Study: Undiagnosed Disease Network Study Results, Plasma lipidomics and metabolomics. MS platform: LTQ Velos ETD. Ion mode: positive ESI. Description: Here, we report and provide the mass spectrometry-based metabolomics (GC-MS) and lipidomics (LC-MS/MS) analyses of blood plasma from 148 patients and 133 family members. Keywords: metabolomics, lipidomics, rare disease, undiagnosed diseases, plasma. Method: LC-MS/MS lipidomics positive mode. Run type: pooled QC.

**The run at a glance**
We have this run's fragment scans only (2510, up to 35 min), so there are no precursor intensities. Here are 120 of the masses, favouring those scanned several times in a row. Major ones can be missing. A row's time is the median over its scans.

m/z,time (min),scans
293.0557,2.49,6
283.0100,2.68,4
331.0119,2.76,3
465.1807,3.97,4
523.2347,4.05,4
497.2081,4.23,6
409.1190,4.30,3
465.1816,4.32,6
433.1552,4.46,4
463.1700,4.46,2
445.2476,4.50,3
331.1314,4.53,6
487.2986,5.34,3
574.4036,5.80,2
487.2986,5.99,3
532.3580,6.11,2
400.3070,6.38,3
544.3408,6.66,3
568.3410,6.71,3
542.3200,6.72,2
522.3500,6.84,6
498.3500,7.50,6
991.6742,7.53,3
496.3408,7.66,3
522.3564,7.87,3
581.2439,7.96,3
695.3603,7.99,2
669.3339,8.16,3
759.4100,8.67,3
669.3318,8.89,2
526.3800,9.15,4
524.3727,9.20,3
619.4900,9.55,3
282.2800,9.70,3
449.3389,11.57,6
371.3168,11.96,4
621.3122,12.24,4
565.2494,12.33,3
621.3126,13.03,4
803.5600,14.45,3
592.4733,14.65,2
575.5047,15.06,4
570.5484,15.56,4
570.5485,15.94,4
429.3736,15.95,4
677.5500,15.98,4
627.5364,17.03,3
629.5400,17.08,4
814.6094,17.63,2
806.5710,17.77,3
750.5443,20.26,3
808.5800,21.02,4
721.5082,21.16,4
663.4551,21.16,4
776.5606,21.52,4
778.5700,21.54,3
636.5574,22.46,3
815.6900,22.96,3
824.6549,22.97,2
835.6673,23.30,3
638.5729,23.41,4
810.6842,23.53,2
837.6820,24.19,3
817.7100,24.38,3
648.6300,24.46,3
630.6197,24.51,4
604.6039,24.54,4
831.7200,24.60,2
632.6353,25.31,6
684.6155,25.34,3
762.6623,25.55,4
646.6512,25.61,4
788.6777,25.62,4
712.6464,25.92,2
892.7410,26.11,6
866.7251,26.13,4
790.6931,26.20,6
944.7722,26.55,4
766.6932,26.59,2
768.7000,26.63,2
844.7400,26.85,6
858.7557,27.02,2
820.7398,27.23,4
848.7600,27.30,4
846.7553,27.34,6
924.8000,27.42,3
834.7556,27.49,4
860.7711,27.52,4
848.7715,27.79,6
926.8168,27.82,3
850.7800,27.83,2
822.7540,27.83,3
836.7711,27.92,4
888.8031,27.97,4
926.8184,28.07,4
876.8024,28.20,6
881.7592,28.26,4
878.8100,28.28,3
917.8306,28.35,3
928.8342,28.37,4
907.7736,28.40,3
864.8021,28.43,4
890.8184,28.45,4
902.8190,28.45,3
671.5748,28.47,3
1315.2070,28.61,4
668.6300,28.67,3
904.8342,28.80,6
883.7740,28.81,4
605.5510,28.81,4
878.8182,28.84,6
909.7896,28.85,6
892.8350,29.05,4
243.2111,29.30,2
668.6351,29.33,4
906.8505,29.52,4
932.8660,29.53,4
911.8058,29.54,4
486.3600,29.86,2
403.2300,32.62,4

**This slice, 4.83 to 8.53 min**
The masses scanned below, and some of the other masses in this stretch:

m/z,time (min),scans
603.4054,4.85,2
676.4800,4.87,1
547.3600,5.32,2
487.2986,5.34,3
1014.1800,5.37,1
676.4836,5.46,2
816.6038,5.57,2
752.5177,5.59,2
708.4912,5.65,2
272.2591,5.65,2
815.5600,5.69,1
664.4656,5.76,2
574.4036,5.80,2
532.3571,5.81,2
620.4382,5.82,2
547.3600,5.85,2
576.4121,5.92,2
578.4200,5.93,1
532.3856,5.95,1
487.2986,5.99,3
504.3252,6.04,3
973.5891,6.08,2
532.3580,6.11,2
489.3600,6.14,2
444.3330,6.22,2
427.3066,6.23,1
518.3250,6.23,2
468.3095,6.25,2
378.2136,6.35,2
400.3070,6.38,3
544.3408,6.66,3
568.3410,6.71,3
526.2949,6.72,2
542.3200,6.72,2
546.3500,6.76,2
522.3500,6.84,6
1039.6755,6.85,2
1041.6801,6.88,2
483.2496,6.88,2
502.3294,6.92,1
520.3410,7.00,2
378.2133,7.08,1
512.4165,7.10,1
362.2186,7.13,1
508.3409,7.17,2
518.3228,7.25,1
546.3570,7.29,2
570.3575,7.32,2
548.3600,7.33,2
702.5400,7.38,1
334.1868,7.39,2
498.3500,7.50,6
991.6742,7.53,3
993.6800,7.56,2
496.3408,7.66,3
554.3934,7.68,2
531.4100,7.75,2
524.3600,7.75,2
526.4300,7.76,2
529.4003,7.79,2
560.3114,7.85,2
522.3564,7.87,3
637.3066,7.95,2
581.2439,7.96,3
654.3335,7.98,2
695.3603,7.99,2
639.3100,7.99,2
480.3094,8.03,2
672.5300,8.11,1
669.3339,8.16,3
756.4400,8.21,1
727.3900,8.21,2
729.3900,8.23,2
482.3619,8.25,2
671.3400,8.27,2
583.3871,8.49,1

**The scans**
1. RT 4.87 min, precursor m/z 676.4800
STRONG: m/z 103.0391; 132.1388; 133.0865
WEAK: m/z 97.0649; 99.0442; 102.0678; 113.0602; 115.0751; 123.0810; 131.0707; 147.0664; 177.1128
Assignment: Tentative formulas, best first: C39H66NO8+, score 0.80. The first would be C39H65NO8 as [M+H]+. If C39H66NO8+: peaks explained: 132.1388 C7H18NO+, 123.0810 C8H11O+, 113.0602 C6H9O2+, 103.0391 C4H7O3+, 99.0442 C5H7O2+, 97.0649 C6H9O+.

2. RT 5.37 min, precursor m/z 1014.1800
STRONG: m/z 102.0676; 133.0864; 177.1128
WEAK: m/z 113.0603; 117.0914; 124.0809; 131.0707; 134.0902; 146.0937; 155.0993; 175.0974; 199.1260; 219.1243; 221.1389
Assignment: Small ions: 133.0864 C6H13O3+, 131.0707 C6H11O3+, 117.0914 C6H13O2+, 113.0603 C6H9O2+.

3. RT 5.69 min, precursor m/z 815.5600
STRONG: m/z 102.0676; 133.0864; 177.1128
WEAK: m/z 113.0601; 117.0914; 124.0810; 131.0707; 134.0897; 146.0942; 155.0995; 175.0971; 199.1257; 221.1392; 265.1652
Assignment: Small ions: 133.0864 C6H13O3+, 131.0707 C6H11O3+, 117.0914 C6H13O2+.

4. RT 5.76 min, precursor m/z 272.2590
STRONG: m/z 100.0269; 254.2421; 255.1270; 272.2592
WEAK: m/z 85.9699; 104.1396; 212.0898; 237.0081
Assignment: Ion formula C16H34NO2+; adduct and structure open.

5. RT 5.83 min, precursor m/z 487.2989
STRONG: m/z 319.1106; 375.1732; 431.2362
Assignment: [M+H]+ of C29H43O4P; best candidate, uncertain: CC(C)(C)c1cc2c(c(C(C)(C)C)c1)OP(=O)(O)Oc1c(cc(C(C)(C)C)cc1C(C)(C)C)C2. Class: Organic phosphoric acids and derivatives.
Assigned peaks:
  319.1106: C17H20O4P+ loss of C12H24
  375.1732: C21H28O4P+ loss of C8H16
  431.2362: C25H36O4P+ loss of C4H8
Structure candidates for C29H43O4P [M+H]+, most likely first:
  CC(C)(C)c1cc2c(c(C(C)(C)C)c1)OP(=O)(O)Oc1c(cc(C(C)(C)C)cc1C(C)(C)C)C2 54%
  CC(C)(C)c1ccc2c(C(C)(C)C)c1Cc1c(C(C)(C)C)ccc(c1C(C)(C)C)OP(=O)(O)O2 4%
  COP1(=O)Oc2c(cc(C(C)(C)C)cc2C(C)(C)C)-c2cc(C(C)(C)C)cc(C(C)(C)C)c2O1 4%
  CC(C)(C)c1cc2c(c(C(C)(C)C)c1)Cc1c(cc(C(C)(C)C)cc1C(C)(C)C)OP(=O)(O)O2 4%
  other 34%

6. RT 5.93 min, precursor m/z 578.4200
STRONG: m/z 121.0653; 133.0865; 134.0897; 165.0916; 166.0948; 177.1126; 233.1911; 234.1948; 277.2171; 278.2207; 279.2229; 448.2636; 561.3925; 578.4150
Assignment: Losses from the precursor: NH3 to 561.3925. Small ions: 133.0865 C6H13O3+, 121.0653 C8H9O+.

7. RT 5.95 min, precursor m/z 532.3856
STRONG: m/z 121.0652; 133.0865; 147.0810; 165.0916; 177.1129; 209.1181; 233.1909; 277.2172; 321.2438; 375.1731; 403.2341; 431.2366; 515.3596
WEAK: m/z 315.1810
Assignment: [M+NH4]+ of C28H50O8, probably CC(C)(C)CC(C)(C)c1ccc(OCCOCCOCCOCCOCCOCCOCCO)cc1.
Assigned peaks:
  121.0652: C8H9O+
  147.0810: C10H11O+
  165.0916: C10H13O2+
  209.1181: C12H17O3+
  233.1909: C16H25O+ (*CCOc1ccc(C(C)(C)CC(C)(C)C)cc1)
  277.2172: C18H29O2+ (*CCOCCOc1ccc(C(C)(C)CC(C)(C)C)cc1)
  315.1810: C16H27O6+
  403.2341: C20H35O8+ (*c1ccc(OCCOCCOCCOCCOCCOCCOCCO)cc1)
  515.3596: C28H51O8+ loss of NH3
Structure candidates for C28H50O8 [M+NH4]+, most likely first:
  CC(C)(C)CC(C)(C)c1ccc(OCCOCCOCCOCCOCCOCCOCCO)cc1 73%
  other 27%

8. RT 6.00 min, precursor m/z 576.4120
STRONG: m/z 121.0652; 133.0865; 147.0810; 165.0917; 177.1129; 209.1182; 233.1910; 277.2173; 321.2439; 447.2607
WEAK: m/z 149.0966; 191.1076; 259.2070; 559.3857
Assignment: [M+NH4]+ of C30H54O9; best candidate, uncertain: Anapoe-X-114, CC(C)(C)CC(C)(C)c1ccc(OCCOCCOCCOCCOCCOCCOCCOCCO)cc1. Class: Benzene and substituted derivatives.
Assigned peaks:
  121.0652: C8H9O+
  133.0865: C6H13O3+
  147.0810: C10H11O+
  149.0966: C10H13O+
  165.0917: C10H13O2+
  177.1129: C8H17O4+
  191.1076: C12H15O2+
  209.1182: C12H17O3+
  233.1910: C16H25O+
  259.2070: C18H27O+
  277.2173: C18H29O2+
  447.2607: C22H39O9+ loss of C8H19N
  559.3857: C30H55O9+ loss of NH3
Structure candidates for C30H54O9 [M+NH4]+, most likely first:
  Anapoe-X-114, CC(C)(C)CC(C)(C)c1ccc(OCCOCCOCCOCCOCCOCCOCCOCCO)cc1 61%
  other 39%

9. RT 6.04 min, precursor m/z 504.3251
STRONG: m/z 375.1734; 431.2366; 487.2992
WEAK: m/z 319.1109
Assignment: Tentative composition C29H47NO4P+.
Assigned peaks:
  319.1109: C17H20O4P+ loss of C12H27N
  375.1734: C21H28O4P+ loss of C8H19N
  431.2366: C25H36O4P+ loss of C4H11N
  487.2992: C29H44O4P+ loss of NH3
Structure candidates for C29H43O4P [M+NH4]+, most likely first:
  CC(C)(C)c1cc2c(c(C(C)(C)C)c1)OP(=O)(O)Oc1c(cc(C(C)(C)C)cc1C(C)(C)C)C2 47%
  other 53%

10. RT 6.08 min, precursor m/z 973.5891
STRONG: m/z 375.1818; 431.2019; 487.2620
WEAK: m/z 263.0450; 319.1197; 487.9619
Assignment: Tentative composition C58H87O8P2+. This scan alone may not settle the call.
Assigned peaks:
  431.2019: C31H27O2+

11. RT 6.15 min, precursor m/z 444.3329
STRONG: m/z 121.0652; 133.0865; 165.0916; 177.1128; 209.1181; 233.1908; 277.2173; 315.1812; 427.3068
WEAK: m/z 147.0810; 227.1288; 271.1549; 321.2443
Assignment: [M+NH4]+ of C24H42O6, probably CC(C)(C)CC(C)(C)c1ccc(OCCOCCOCCOCCOCCO)cc1. Class: Benzene and substituted derivatives.
Assigned peaks:
  121.0652: C8H9O+
  147.0810: C10H11O+
  165.0916: C10H13O2+
  209.1181: C12H17O3+
  227.1288: C12H19O4+
  233.1908: C16H25O+ (*CCOc1ccc(C(C)(C)CC(C)(C)C)cc1)
  271.1549: C14H23O5+ loss of C10H23NO
  315.1812: C16H27O6+ (*c1ccc(OCCOCCOCCOCCOCCO)cc1)
  427.3068: C24H43O6+ loss of NH3
Structure candidates for C24H42O6 [M+NH4]+, most likely first:
  CC(C)(C)CC(C)(C)c1ccc(OCCOCCOCCOCCOCCO)cc1 71%
  CCCCCC(C)(C)c1ccc(OCCOCCOCCOCCOCCO)cc1 4%
  other 25%

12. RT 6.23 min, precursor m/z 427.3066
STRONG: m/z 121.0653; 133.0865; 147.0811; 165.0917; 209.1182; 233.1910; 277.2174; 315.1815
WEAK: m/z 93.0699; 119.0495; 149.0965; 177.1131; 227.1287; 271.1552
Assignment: Appears at about the same time as scan 11, and together they fit one molecule, C24H42O6, as [M+NH4]+ there and [M+H]+ here. [M+H]+ of C24H42O6; best candidate, uncertain: CC(C)(C)CC(C)(C)c1ccc(OCCOCCOCCOCCOCCO)cc1. Class: Benzene and substituted derivatives.
Assigned peaks:
  121.0653: C8H9O+
  147.0811: C10H11O+
  165.0917: C10H13O2+
  209.1182: C12H17O3+
  227.1287: C12H19O4+
  233.1910: C16H25O+ loss of C8H18O5
  271.1552: C14H23O5+ loss of C10H20O
  277.2174: C18H29O2+ loss of C6H14O4
  315.1815: C16H27O6+ loss of C8H16
Structure candidates for C24H42O6 [M+H]+, most likely first:
  CC(C)(C)CC(C)(C)c1ccc(OCCOCCOCCOCCOCCO)cc1 69%
  CCCCCC(C)(C)c1ccc(OCCOCCOCCOCCOCCO)cc1 4%
  other 27%

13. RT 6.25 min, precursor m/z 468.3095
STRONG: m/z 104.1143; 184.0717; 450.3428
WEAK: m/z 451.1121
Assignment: Ion formula C22H47NO7P+; adduct and structure open. Much of the strong signal is not assigned to this ion.

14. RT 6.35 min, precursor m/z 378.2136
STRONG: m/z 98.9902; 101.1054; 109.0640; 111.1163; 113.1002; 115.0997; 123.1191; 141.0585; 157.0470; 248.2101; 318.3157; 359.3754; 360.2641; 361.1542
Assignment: No confident match or formula.

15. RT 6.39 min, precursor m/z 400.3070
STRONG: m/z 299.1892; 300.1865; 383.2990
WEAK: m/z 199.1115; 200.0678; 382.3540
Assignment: Ion formula C22H42NO5+; adduct and structure open. This scan alone may not settle the call. Much of the strong signal is not assigned to this ion.

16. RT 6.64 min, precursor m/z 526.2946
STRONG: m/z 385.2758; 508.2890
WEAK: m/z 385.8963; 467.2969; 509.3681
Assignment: Tentative composition C30H36N7O2+. This scan alone may not settle the call.

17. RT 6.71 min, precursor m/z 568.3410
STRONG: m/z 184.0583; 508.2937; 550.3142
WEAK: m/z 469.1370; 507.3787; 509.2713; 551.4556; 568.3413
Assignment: Ion formula C30H51NO7P+; adduct and structure open. This scan alone may not settle the call. Much of the strong signal is not assigned to this ion.

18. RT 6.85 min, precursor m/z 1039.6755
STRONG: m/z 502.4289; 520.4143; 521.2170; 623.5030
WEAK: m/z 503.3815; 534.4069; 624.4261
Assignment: Tentative composition C52H101N2O14P2+. This scan alone may not settle the call. Much of the strong signal is not assigned to this ion.

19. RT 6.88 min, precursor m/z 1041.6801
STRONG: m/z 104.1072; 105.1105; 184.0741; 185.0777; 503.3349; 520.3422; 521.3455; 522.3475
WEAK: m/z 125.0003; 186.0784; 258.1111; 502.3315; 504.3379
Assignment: Tentative composition C52H101N2O14P2+. What was isolated is the M+2 isotope of that ion.

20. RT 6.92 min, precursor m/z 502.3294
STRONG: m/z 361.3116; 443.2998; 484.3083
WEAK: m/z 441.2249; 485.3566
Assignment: Tentative composition C26H49NO6P+. This scan alone may not settle the call.

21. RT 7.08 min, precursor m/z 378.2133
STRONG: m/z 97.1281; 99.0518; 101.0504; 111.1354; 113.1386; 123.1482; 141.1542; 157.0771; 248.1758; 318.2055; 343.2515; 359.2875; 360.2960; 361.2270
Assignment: Tentative composition C17H32NO8+. This scan alone may not settle the call. Much of the strong signal is not assigned to this ion.

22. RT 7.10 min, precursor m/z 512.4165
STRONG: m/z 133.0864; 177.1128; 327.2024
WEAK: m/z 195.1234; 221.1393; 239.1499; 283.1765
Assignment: Ion C26H58NO8+, likely [M+NH4]+ of C26H54O8; structure open. Class: Organooxygen compounds.
Assigned peaks:
  133.0864: C6H13O3+
  177.1128: C8H17O4+
  239.1499: C10H23O6+
  283.1765: C12H27O7+
  327.2024: C14H31O8+ loss of C12H27N
Structure candidates for C26H54O8 [M+NH4]+, most likely first:
  Dodecylheptaglycol, CCCCCCCCCCCCOCCOCCOCCOCCOCCOCCOCCO 38%
  CCCCCCCCCCC(C)OCCOCCOCCOCCOCCOCCOCCO (in silico) 4%
  CCCCCCCC(CCCC)OCCOCCOCCOCCOCCOCCOCCO 4%
  other 54%

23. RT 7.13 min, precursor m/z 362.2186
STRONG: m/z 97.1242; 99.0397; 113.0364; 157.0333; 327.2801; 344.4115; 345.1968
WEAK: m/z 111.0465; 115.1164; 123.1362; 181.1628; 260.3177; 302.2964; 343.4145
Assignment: Ion formula C17H32NO7+; adduct and structure open. This scan alone may not settle the call.

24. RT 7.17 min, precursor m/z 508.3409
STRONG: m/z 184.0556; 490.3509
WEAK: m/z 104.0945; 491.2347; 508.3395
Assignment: Tentative composition C25H51NO7P+. This scan alone may not settle the call. Much of the strong signal is not assigned to this ion.

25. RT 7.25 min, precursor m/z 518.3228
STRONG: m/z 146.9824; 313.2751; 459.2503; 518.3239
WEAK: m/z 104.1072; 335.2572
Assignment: A weak lead: LPC 16:0, C24H50NO7P, [M+Na]+.
Assigned peaks:
  146.9824: C2H5NaO4P+
  313.2751: C19H37O3+
  459.2503: C21H41NaO7P+ loss of C3H9N
  518.3239: precursor

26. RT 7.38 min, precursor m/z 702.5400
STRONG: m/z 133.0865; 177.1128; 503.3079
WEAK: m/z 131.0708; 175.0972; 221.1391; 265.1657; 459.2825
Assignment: Ion C35H76NO12+, likely [M+NH4]+ of C35H72O12; structure open. Class: Organooxygen compounds.
Assigned peaks:
  131.0708: C6H11O3+
  133.0865: C6H13O3+
  177.1128: C8H17O4+
  221.1391: C10H21O5+
  503.3079: C22H47O12+ loss of C13H29N
Structure candidates for C35H72O12 [M+NH4]+, most likely first:
  CCCCCCCCCCCCCOCCOCCOCCOCCOCCOCCOCCOCCOCCOCCOCCO 26%
  CC(C)CCCCCCCCCCOCCOCCOCCOCCOCCOCCOCCOCCOCCOCCOCCO 11%
  other 63%

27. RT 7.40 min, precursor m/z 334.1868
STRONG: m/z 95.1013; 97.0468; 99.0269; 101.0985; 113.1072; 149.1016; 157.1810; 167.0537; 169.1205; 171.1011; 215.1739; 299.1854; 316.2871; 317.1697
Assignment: Ion formula C15H28NO7+; adduct and structure open. This scan alone may not settle the call.

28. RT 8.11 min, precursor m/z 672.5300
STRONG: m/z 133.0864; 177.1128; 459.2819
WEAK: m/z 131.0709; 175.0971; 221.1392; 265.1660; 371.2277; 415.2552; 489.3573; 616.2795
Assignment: Ion C34H74NO11+, likely [M+NH4]+ of C34H70O11; structure open. Class: Organooxygen compounds.
Assigned peaks:
  133.0864: C6H13O3+
  177.1128: C8H17O4+
  221.1392: C10H21O5+
  459.2819: C20H43O11+
Structure candidates for C34H70O11 [M+NH4]+, most likely first:
  CCCCCCCCCCCCCCOCCOCCOCCOCCOCCOCCOCCOCCOCCOCCO 49%
  other 51%

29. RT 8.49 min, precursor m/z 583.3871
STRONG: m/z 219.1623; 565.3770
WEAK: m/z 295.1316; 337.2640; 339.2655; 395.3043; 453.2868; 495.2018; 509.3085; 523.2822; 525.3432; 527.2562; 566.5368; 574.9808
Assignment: Losses from the precursor: H2O to 565.3770. Tentative formulas, best first: C33H51N4O5+, score 0.13.

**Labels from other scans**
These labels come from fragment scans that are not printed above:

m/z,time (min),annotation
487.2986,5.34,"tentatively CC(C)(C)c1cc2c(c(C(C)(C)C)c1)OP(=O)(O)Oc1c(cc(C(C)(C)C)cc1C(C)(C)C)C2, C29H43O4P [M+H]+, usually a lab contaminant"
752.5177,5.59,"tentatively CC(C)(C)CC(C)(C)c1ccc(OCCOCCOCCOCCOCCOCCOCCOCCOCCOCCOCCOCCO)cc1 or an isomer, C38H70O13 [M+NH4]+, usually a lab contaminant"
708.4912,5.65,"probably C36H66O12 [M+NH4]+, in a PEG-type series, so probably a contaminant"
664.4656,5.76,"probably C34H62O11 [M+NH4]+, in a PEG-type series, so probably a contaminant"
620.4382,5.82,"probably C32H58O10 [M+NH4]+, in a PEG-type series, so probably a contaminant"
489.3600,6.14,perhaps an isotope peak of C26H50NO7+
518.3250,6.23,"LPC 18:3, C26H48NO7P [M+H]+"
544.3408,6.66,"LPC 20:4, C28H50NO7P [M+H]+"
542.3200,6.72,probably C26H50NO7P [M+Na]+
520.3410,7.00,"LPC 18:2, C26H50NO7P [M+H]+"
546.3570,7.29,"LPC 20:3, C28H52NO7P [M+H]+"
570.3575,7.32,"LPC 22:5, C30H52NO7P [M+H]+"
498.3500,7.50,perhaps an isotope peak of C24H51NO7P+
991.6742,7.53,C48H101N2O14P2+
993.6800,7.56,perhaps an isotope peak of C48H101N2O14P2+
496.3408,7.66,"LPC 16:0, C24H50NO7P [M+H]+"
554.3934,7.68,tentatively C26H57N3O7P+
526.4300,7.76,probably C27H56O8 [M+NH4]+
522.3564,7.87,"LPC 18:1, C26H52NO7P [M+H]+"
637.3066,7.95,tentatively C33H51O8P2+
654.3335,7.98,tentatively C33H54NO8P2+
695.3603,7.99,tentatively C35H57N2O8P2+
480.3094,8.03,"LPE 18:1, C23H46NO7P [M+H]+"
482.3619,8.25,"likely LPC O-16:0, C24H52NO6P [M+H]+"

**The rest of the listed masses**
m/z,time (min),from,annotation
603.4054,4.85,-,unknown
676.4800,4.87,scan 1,unknown
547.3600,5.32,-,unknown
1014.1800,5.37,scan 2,unknown
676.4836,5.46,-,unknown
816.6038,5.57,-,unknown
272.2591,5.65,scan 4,probably C16H34NO2+
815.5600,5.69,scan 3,unknown
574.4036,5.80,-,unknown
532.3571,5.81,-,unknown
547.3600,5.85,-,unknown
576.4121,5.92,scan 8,"tentatively Anapoe-X-114, C30H54O9 [M+NH4]+, usually a lab contaminant"
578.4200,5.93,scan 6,unknown
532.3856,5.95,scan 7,"likely CC(C)(C)CC(C)(C)c1ccc(OCCOCCOCCOCCOCCOCCOCCO)cc1, C28H50O8 [M+NH4]+, usually a lab contaminant"
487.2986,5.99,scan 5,"tentatively CC(C)(C)c1cc2c(c(C(C)(C)C)c1)OP(=O)(O)Oc1c(cc(C(C)(C)C)cc1C(C)(C)C)C2, C29H43O4P [M+H]+, usually a lab contaminant"
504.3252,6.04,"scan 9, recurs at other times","tentatively C29H47NO4P+ (perhaps background, or a peak's tail)"
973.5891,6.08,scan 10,tentatively C58H87O8P2+
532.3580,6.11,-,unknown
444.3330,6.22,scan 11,"likely CC(C)(C)CC(C)(C)c1ccc(OCCOCCOCCOCCOCCO)cc1, C24H42O6 [M+NH4]+, usually a lab contaminant"
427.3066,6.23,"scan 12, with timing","probably [M+H]+ of the molecule that gives 444.3330 (likely CC(C)(C)CC(C)(C)c1ccc(OCCOCCOCCOCCOCCO)cc1), usually a lab contaminant"
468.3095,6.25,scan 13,probably C22H47NO7P+ (the spectrum may be mixed)
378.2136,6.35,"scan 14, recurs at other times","unknown (perhaps background, or a peak's tail)"
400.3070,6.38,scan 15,probably C22H42NO5+ (the spectrum may be mixed)
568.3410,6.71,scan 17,probably C30H51NO7P+ (the spectrum may be mixed)
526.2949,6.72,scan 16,tentatively C30H36N7O2+
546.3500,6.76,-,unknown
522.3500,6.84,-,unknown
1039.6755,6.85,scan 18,tentatively C52H101N2O14P2+ (the spectrum may be mixed)
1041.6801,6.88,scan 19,perhaps an isotope peak of C52H101N2O14P2+
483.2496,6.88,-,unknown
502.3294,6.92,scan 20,tentatively C26H49NO6P+
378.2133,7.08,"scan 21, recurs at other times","tentatively C17H32NO8+ (the spectrum may be mixed) (perhaps background, or a peak's tail)"
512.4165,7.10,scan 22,probably C26H54O8 [M+NH4]+
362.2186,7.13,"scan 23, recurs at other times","probably C17H32NO7+ (perhaps background, or a peak's tail)"
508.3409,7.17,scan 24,tentatively C25H51NO7P+ (the spectrum may be mixed)
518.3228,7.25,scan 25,"tentatively LPC 16:0, C24H50NO7P [M+Na]+"
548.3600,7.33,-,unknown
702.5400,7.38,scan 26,probably C35H72O12 [M+NH4]+
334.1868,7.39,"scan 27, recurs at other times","probably C15H28NO7+ (perhaps background, or a peak's tail)"
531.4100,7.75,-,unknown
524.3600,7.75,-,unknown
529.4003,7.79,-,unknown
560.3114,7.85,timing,probably [M+K]+ of the molecule that gives 522.3564 (LPC 18:1)
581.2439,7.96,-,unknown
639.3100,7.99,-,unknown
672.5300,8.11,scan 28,probably C34H70O11 [M+NH4]+
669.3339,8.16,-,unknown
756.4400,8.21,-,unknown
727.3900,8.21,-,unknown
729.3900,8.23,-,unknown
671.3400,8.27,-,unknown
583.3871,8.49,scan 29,unknown

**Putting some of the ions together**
- At 6.22 min, 2 masses probably come from one molecule, likely CC(C)(C)CC(C)(C)c1ccc(OCCOCCOCCOCCOCCO)cc1 (C24H42O6), usually a lab contaminant: 444.3330 [M+NH4]+ and 427.3066 [M+H]+.
- At 7.87 min, 2 masses probably come from one molecule, LPC 18:1 (C26H52NO7P): 522.3564 [M+H]+ and 560.3114 [M+K]+.